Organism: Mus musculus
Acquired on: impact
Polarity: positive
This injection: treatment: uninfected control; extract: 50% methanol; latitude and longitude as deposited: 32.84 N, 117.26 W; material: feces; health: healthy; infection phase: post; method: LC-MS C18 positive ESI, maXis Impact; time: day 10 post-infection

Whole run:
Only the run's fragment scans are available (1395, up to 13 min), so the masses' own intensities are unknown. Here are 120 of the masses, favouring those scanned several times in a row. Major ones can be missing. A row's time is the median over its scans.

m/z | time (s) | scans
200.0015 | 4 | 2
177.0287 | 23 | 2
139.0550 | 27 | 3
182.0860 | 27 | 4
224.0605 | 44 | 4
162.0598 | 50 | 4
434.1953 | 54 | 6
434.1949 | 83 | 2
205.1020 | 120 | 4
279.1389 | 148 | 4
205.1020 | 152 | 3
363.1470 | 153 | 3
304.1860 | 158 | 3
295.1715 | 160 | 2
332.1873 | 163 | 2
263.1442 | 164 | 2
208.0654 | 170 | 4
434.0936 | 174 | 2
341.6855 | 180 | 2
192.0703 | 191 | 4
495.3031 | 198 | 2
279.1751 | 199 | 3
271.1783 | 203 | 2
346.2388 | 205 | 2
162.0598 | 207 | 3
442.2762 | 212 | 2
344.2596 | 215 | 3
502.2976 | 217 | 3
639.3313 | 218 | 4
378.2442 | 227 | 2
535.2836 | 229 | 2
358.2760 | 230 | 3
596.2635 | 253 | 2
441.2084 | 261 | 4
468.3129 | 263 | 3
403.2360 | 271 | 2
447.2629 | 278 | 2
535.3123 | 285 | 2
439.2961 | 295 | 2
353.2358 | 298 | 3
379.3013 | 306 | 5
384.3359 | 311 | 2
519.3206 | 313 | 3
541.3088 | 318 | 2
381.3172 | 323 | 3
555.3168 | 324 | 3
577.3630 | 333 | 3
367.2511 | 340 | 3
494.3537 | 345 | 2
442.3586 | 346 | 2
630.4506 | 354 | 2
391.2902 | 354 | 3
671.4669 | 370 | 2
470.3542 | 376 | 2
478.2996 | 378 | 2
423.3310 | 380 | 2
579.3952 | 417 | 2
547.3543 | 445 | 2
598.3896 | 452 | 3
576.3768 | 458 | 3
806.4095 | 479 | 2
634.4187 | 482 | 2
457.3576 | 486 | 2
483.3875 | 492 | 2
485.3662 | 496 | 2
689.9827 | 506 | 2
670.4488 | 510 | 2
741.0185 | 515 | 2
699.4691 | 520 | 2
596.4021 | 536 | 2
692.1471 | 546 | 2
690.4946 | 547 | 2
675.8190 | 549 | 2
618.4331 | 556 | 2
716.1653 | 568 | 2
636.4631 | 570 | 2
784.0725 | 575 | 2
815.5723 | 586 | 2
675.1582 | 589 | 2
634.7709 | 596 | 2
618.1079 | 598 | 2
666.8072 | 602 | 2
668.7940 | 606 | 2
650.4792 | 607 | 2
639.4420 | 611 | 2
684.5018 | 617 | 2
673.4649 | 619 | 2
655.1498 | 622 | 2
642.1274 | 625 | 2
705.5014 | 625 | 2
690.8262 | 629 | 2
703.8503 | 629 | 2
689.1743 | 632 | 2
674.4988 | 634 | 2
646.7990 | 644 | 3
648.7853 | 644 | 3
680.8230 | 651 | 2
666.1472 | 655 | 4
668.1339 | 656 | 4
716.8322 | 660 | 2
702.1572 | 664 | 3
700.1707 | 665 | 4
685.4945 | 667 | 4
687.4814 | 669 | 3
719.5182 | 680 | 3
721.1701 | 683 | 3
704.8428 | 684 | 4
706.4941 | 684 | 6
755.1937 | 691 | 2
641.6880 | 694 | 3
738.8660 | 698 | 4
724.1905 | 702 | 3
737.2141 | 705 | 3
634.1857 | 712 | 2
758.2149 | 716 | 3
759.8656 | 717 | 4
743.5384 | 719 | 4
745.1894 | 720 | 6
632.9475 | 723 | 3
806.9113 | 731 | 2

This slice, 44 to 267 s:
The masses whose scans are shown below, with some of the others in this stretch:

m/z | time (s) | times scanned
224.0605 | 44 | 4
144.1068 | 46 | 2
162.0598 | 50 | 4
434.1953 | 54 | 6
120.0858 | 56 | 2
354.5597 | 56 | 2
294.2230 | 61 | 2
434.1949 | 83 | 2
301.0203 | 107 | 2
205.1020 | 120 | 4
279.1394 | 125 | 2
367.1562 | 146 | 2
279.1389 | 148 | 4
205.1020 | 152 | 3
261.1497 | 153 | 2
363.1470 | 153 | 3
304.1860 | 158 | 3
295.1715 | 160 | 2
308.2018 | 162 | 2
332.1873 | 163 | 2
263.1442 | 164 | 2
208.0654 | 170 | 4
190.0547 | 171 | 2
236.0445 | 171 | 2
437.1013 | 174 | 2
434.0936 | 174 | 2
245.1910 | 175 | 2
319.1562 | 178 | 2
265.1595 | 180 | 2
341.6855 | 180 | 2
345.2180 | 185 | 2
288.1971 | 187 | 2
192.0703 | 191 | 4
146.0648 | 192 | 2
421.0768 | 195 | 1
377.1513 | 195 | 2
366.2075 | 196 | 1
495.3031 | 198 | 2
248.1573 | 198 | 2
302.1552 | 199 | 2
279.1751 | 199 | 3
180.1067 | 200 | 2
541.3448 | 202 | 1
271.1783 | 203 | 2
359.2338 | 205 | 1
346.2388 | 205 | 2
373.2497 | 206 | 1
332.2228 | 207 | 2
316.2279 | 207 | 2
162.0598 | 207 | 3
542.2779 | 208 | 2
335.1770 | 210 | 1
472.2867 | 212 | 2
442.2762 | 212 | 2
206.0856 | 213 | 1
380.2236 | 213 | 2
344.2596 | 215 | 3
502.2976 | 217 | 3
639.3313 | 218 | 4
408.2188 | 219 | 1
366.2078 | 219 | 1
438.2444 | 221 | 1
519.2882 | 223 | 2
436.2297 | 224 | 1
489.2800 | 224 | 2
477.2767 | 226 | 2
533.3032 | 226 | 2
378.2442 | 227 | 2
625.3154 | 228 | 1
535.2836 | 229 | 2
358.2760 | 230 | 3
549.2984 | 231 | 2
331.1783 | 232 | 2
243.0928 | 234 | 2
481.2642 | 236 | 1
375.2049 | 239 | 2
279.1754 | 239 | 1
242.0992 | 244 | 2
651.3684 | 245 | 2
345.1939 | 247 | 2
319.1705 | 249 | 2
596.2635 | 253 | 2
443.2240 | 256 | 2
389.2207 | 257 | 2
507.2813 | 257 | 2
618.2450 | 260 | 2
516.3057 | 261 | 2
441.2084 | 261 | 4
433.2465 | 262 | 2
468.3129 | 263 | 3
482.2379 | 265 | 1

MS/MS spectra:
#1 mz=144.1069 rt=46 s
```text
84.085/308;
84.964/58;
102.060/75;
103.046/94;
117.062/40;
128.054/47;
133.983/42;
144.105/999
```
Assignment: Losses from the precursor: C3H6 to 102.060, C2H4O2 to 84.085. Formula: undetermined. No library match.

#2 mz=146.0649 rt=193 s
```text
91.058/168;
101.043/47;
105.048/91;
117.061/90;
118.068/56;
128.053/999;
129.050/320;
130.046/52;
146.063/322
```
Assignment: Tentative composition C6H12NOS+. A better scan would help confirm this.
Peak formulas, by exact mass:
91.058 C4H11S+ (C2HNO lost)
101.043 C5H9S+ (CH3NO lost)
118.068 C5H12NS+ (CO lost)
128.053 C6H10NS+ (H2O lost)
146.063 precursor

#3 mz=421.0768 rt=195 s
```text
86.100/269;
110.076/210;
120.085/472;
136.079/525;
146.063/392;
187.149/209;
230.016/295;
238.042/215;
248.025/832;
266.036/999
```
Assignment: Formula: undetermined. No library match.

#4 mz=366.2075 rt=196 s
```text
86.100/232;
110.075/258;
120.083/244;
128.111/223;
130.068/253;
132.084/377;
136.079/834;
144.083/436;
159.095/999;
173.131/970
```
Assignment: Tentative composition C18H28N3O5+. A better scan would help confirm this. Much of the strong signal is not assigned to this ion.

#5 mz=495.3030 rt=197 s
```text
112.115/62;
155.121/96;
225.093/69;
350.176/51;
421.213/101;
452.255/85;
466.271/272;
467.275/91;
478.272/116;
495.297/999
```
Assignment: Tentative composition C28H39N4O4+. A better scan would help confirm this.
Peak formulas, by exact mass:
225.093 C15H13O2+
350.176 C22H24NO3+
421.213 C25H29N2O4+ (C3H10N2 lost)
452.255 C26H34N3O4+ (C2H5N lost)
466.271 C27H36N3O4+ (CH3N lost)
478.272 C28H36N3O4+ (NH3 lost)
495.297 precursor
Possible structures for C28H38N4O4 [M+H]+ (probability):
O=C1CC2NCCCNCCCCN(CCCN1)C(=O)CCc1ccc(O)c(c1)Oc1ccc2cc1 (in silico), p=11%
none of these, p=89%

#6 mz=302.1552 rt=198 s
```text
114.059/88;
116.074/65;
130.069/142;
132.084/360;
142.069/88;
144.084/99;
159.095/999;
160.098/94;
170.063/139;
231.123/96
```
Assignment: Ranked ion formulas (unconfirmed): C13H24N3O3S+, score 0.70. Top candidate: [M+H]+ of C13H23N3O3S. Under C13H24N3O3S+: fragments: 170.063 C8H12NOS+, 159.095 C7H15N2S+, 144.084 C7H14NS+, 142.069 C7H12NS+, 132.084 C6H14NS+, 130.069 C6H12NS+. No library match.

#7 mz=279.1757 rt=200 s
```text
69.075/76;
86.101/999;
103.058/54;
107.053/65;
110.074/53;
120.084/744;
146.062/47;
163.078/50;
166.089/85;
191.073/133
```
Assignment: Tentative composition C20H23O+. Possibly formed in the source. Much of the strong signal is not assigned to this ion.

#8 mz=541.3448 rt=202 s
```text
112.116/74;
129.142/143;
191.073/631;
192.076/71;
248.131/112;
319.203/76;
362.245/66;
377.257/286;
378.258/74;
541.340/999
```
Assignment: Ion C30H45N4O5+, likely [M+H]+ of C30H44N4O5; structure open.
Peak formulas, by exact mass:
191.073 C11H11O3+
248.131 C14H18NO3+
319.203 C18H27N2O3+
362.245 C20H32N3O3+
377.257 C20H33N4O3+
541.340 precursor

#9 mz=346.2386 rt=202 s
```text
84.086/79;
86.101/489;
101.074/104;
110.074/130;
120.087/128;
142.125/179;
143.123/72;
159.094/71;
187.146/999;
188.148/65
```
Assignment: Tentative composition C16H32N3O5+. A better scan would help confirm this.
Peak formulas, by exact mass:
159.094 C10H11N2+
187.146 C9H19N2O2+

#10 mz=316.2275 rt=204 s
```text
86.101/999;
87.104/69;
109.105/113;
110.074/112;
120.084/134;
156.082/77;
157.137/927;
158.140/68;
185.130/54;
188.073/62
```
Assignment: Ion C15H30N3O4+, likely [M+H]+ of C15H29N3O4; structure open. Much of the strong signal is not assigned to this ion.

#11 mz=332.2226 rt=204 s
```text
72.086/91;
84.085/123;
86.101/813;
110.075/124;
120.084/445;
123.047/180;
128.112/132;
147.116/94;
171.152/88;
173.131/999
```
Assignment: Tentative composition C15H30N3O5+. A better scan would help confirm this. Much of the strong signal is not assigned to this ion.

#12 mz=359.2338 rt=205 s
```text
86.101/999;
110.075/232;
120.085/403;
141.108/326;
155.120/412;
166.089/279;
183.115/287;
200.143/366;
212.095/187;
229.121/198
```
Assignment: Tentative composition C16H31N4O5+. A better scan would help confirm this. Much of the strong signal is not assigned to this ion.

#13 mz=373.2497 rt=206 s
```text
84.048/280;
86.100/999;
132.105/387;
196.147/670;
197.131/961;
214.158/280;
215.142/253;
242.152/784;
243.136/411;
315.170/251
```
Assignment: Tentative composition C17H33N4O5+. A better scan would help confirm this.
Peak formulas, by exact mass:
197.131 C10H17N2O2+
215.142 C10H19N2O3+
242.152 C11H20N3O3+
243.136 C11H19N2O4+
315.170 C13H23N4O5+ (C4H10 lost)

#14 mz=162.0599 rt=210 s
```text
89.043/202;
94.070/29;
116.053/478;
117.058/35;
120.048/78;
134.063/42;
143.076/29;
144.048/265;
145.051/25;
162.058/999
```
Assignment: Ion C6H12NO2S+, likely [M+H]+ of C6H11NO2S; structure open.
Peak formulas, by exact mass:
89.043 C4H9S+ (C2H3NO2 lost)
116.053 C5H10NS+ (CH2O2 lost)
120.048 C4H10NOS+ (C2H2O lost)
134.063 C5H12NOS+ (CO lost)
144.048 C6H10NOS+ (H2O lost)
162.058 precursor

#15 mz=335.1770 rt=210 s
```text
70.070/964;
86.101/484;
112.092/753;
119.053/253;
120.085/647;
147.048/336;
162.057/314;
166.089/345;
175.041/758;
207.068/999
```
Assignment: Tentative composition C16H23N4O4+. Much of the strong signal is not assigned to this ion.

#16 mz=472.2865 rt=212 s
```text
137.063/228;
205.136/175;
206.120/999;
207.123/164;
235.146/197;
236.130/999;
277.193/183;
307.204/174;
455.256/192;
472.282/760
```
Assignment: Tentative composition C26H38N3O5+. A better scan would help confirm this.
Peak formulas, by exact mass:
205.136 C12H17N2O+
206.120 C12H16NO2+
235.146 C13H19N2O2+
236.130 C13H18NO3+
277.193 C16H25N2O2+
307.204 C17H27N2O3+
455.256 C26H35N2O5+ (NH3 lost)
472.282 precursor

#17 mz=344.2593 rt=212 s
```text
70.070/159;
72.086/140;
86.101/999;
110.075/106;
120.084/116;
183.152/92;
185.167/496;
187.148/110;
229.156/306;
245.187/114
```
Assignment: Tentative composition C17H34N3O4+. A better scan would help confirm this. Much of the strong signal is not assigned to this ion.

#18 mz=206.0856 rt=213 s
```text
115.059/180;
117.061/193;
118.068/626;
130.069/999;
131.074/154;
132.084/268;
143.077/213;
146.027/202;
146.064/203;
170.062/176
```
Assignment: Tentative composition C8H16NO3S+. This spectrum alone may not be enough to confirm it.
Peak formulas, by exact mass:
115.059 C6H11S+ (C2H5NO3 lost)
118.068 C5H12NS+ (C3H4O3 lost)
130.069 C6H12NS+ (C2H4O3 lost)
132.084 C6H14NS+ (C2H2O3 lost)
146.027 C5H8NO2S+ (C3H8O lost)
146.064 C6H12NOS+ (C2H4O2 lost)

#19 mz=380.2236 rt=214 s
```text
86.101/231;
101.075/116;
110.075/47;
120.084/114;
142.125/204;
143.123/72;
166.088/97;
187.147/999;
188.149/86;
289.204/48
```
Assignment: Tentative composition C19H30N3O5+. A better scan would help confirm this.
Peak formulas, by exact mass:
166.088 C9H12NO2+
187.147 C9H19N2O2+

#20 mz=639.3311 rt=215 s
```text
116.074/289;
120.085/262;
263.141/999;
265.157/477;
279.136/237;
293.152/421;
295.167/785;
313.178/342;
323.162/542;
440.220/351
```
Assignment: Tentative composition C30H47N4O11+. A better scan would help confirm this.
Peak formulas, by exact mass:
263.141 C14H19N2O3+
265.157 C14H21N2O3+
279.136 C14H19N2O4+
293.152 C15H21N2O4+
295.167 C15H23N2O4+
313.178 C15H25N2O5+
323.162 C16H23N2O5+
Possible structures for C30H46N4O11 [M+H]+ (probability):
CC(C)CC(NC(=O)C(NCC(=O)C(O)C(O)C(O)CO)C(C)O)C(=O)NC(Cc1ccccc1)C(=O)N1CCCC1C(=O)O (in silico), p=6%
CCC(C)C(NC(=O)C(NCC(=O)C(O)C(O)C(O)CO)C(C)O)C(=O)NC(Cc1ccccc1)C(=O)N1CCCC1C(=O)O (in silico), p=5%
none of these, p=89%

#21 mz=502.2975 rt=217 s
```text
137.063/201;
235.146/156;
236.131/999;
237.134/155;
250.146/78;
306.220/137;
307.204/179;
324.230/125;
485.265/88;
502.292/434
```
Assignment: Tentative composition C27H40N3O6+.
Peak formulas, by exact mass:
235.146 C13H19N2O2+
236.131 C13H18NO3+
250.146 C14H20NO3+
306.220 C17H28N3O2+
307.204 C17H27N2O3+
324.230 C17H30N3O3+
485.265 C27H37N2O6+ (NH3 lost)
502.292 precursor
Possible structures for C27H39N3O6 [M+H]+ (probability):
COc1cc(CCC(=O)NCCCN(CCCCN)C(=O)CCc2ccc(O)c(OC)c2)ccc1O (in silico), p=9%
COc1cc(CCC(=O)NCCCCNCCCNC(=O)CCc2ccc(O)c(OC)c2)ccc1O (in silico), p=4%
none of these, p=87%

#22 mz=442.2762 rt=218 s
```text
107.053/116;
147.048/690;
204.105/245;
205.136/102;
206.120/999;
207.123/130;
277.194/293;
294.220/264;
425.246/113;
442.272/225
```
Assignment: Ranked ion formulas (unconfirmed): C22H40N3O4S+, score 0.59. Top candidate: [M+H]+ of C22H39N3O4S. Under C22H40N3O4S+: assigned product ions: 425.246 C22H37N2O4S+, 294.220 C16H28N3O2+, 147.048 C6H11O2S+, 107.053 C4H11OS+. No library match.

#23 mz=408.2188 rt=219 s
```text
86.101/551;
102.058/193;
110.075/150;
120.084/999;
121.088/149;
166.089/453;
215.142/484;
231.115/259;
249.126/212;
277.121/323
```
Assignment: The ion is C20H30N3O6+. Much of the strong signal is not assigned to this ion.

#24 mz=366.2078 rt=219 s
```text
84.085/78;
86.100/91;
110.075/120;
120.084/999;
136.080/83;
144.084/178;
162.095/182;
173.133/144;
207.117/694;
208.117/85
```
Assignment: Tentative composition C18H28N3O5+. A better scan would help confirm this. Much of the strong signal is not assigned to this ion.

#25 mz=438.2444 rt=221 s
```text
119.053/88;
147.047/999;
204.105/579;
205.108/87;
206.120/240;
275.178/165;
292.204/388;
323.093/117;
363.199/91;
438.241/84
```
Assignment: Ranked ion formulas (unconfirmed): C22H36N3O4S+, score 0.11. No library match.

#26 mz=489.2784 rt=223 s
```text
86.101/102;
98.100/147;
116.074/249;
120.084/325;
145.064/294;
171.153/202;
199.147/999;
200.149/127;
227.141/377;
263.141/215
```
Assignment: Tentative composition C25H37N4O6+.
Peak formulas, by exact mass:
199.147 C10H19N2O2+
227.141 C11H19N2O3+
263.141 C14H19N2O3+

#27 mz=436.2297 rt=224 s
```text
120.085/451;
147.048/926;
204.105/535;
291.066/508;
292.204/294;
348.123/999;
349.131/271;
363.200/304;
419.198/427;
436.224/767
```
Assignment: Tentative composition C25H30N3O4+. A better scan would help confirm this.
Peak formulas, by exact mass:
204.105 C12H14NO2+
291.066 C18H11O4+
348.123 C21H18NO4+ (C4H12N2 lost)
363.200 C24H27O3+ (CH3N3O lost)
419.198 C25H27N2O4+ (NH3 lost)
436.224 precursor

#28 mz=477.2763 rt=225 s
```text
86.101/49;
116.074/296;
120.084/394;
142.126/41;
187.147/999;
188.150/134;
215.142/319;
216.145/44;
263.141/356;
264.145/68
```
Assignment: Tentative composition C24H37N4O6+. A better scan would help confirm this.
Peak formulas, by exact mass:
187.147 C9H19N2O2+
215.142 C10H19N2O3+
263.141 C14H19N2O3+
Possible structures for C24H36N4O6 [M+H]+ (probability):
CC(C)CC(NC(=O)C(N)C(C)O)C(=O)NC(Cc1ccccc1)C(=O)N1CCCC1C(=O)O (in silico), p=6%
CCC(C)C(NC(=O)C(N)C(C)O)C(=O)NC(Cc1ccccc1)C(=O)N1CCCC1C(=O)O (in silico), p=5%
none of these, p=89%

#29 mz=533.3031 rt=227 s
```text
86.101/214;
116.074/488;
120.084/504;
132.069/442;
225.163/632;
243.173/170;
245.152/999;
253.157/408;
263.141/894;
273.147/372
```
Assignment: Ion C27H41N4O7+, likely [M+H]+ of C27H40N4O7; structure open.
Peak formulas, by exact mass:
225.163 C12H21N2O2+
243.173 C12H23N2O3+
245.152 C11H21N2O4+
253.157 C13H21N2O3+
263.141 C14H19N2O3+
273.147 C12H21N2O5+

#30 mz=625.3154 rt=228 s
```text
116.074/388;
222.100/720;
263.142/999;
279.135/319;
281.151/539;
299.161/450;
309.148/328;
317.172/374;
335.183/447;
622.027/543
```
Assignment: Tentative composition C29H45N4O11+. A better scan would help confirm this.
Peak formulas, by exact mass:
222.100 C8H16NO6+
263.142 C14H19N2O3+
279.135 C14H19N2O4+
281.151 C14H21N2O4+
299.161 C14H23N2O5+
317.172 C14H25N2O6+

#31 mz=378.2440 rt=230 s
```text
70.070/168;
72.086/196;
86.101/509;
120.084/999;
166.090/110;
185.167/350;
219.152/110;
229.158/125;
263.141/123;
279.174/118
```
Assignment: Tentative composition C20H32N3O4+. A better scan would help confirm this. Much of the strong signal is not assigned to this ion.

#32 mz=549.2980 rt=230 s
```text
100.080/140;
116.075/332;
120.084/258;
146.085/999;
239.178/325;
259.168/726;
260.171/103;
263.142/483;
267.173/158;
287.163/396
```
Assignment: Tentative composition C27H41N4O8+. A better scan would help confirm this.
Peak formulas, by exact mass:
239.178 C13H23N2O2+
259.168 C12H23N2O4+
263.142 C14H19N2O3+
267.173 C14H23N2O3+
287.163 C13H23N2O5+

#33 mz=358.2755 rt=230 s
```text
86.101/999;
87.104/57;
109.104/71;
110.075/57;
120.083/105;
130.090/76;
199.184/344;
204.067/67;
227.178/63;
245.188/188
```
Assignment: Tentative composition C18H36N3O4+. A better scan would help confirm this. Much of the strong signal is not assigned to this ion.

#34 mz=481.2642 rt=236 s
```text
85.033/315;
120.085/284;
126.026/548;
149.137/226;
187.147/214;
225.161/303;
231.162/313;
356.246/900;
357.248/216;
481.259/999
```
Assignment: Tentative composition C21H41N2O8S+. A better scan would help confirm this.
Peak formulas, by exact mass:
120.085 C5H14NS+
225.161 C12H21N2O2+
231.162 C12H23O4+
356.246 C19H34NO5+
481.259 precursor
Possible structures for C21H40N2O8S [M+H]+ (probability):
C[N+](C)(C)CC(CC(=O)[O-])OC(=O)CCCCCCCCCCC(=O)NCCS(=O)(=O)O (in silico), p=10%
none of these, p=90%

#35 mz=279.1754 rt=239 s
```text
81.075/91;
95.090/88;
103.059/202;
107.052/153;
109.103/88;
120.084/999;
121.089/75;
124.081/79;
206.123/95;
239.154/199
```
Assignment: Tentative composition C20H23O+. Possibly formed in the source. Much of the strong signal is not assigned to this ion.

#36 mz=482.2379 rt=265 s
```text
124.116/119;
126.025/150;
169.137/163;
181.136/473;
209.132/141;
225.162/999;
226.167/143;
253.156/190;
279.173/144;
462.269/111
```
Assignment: Formula: undetermined. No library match.

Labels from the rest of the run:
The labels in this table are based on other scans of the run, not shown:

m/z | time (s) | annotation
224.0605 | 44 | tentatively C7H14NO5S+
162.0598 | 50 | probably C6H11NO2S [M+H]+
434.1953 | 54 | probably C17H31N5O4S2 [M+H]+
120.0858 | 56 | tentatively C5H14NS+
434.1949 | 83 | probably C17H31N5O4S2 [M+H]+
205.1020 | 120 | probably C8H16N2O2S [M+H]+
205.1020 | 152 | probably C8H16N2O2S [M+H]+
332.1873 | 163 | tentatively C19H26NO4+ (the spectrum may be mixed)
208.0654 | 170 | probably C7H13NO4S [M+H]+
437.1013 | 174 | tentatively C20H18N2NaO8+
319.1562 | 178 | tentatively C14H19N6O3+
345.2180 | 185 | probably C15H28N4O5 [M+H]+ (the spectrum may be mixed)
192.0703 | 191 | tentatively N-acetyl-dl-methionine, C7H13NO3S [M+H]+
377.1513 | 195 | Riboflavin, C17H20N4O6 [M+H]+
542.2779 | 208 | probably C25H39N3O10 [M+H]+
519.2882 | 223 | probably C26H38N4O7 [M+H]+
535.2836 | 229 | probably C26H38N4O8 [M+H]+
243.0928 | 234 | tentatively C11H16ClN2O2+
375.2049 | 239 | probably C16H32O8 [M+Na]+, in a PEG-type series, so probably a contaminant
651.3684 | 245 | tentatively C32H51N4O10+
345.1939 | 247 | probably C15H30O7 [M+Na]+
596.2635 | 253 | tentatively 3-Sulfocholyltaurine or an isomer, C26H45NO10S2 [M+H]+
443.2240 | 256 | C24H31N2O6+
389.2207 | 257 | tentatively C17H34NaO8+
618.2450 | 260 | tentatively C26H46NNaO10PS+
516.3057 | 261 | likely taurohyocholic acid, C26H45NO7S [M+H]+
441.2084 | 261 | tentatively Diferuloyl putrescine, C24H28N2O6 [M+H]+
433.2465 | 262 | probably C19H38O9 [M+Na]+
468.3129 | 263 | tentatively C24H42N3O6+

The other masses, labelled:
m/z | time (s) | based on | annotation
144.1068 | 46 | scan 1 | unknown
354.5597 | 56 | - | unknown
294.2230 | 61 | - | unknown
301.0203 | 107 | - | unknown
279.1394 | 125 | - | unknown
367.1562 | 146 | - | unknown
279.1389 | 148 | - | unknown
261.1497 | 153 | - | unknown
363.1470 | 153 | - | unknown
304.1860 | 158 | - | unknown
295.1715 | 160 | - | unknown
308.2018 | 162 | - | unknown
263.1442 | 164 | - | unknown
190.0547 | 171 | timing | probably [M+H-H2O]+ of the molecule that gives 208.0654 (C7H13NO4S)
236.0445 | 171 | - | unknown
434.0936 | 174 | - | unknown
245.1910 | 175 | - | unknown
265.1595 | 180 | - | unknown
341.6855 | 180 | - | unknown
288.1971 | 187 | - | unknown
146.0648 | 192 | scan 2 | tentatively C6H12NOS+
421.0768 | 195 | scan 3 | unknown
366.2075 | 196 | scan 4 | tentatively C18H28N3O5+ (the spectrum may be mixed)
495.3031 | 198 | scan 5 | tentatively C28H39N4O4+
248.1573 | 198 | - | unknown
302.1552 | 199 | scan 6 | unknown
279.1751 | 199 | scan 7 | tentatively C20H23O+ (the spectrum may be mixed)
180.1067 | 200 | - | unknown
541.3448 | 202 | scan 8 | probably C30H44N4O5 [M+H]+
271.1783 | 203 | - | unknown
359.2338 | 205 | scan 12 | tentatively C16H31N4O5+ (the spectrum may be mixed)
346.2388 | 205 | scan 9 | tentatively C16H32N3O5+
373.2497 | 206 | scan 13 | tentatively C17H33N4O5+
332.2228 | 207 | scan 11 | tentatively C15H30N3O5+ (the spectrum may be mixed)
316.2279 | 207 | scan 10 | probably C15H29N3O4 [M+H]+ (the spectrum may be mixed)
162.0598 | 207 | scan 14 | probably C6H11NO2S [M+H]+
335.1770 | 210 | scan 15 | tentatively C16H23N4O4+ (the spectrum may be mixed)
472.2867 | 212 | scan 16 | tentatively C26H38N3O5+
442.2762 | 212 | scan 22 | unknown
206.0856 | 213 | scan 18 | tentatively C8H16NO3S+
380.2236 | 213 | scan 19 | tentatively C19H30N3O5+
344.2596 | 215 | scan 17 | tentatively C17H34N3O4+ (the spectrum may be mixed)
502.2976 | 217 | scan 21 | tentatively C27H40N3O6+
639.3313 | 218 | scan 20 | tentatively C30H47N4O11+
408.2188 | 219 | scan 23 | probably C20H30N3O6+ (the spectrum may be mixed)
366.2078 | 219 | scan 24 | tentatively C18H28N3O5+ (the spectrum may be mixed)
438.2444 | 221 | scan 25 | unknown
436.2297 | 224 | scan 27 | tentatively C25H30N3O4+
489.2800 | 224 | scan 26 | tentatively C25H37N4O6+
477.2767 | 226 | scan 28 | tentatively C24H37N4O6+
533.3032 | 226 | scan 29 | probably C27H40N4O7 [M+H]+
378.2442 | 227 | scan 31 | tentatively C20H32N3O4+ (the spectrum may be mixed)
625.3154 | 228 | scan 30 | tentatively C29H45N4O11+
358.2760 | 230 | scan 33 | tentatively C18H36N3O4+ (the spectrum may be mixed)
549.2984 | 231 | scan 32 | tentatively C27H41N4O8+
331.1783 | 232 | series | likely a PEG-type polymer or detergent, one of a series 44.026 Da apart in neutral mass
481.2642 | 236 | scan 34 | tentatively C21H41N2O8S+
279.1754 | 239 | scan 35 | tentatively C20H23O+ (the spectrum may be mixed)
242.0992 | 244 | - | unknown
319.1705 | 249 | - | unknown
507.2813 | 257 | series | likely a PEG-type polymer or detergent, one of a series 44.026 Da apart in neutral mass
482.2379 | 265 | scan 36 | unknown

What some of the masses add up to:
- At 170 s, 2 masses probably come from one molecule, C7H13NO4S: 208.0654 [M+H]+ and 190.0547 [M+H-H2O]+.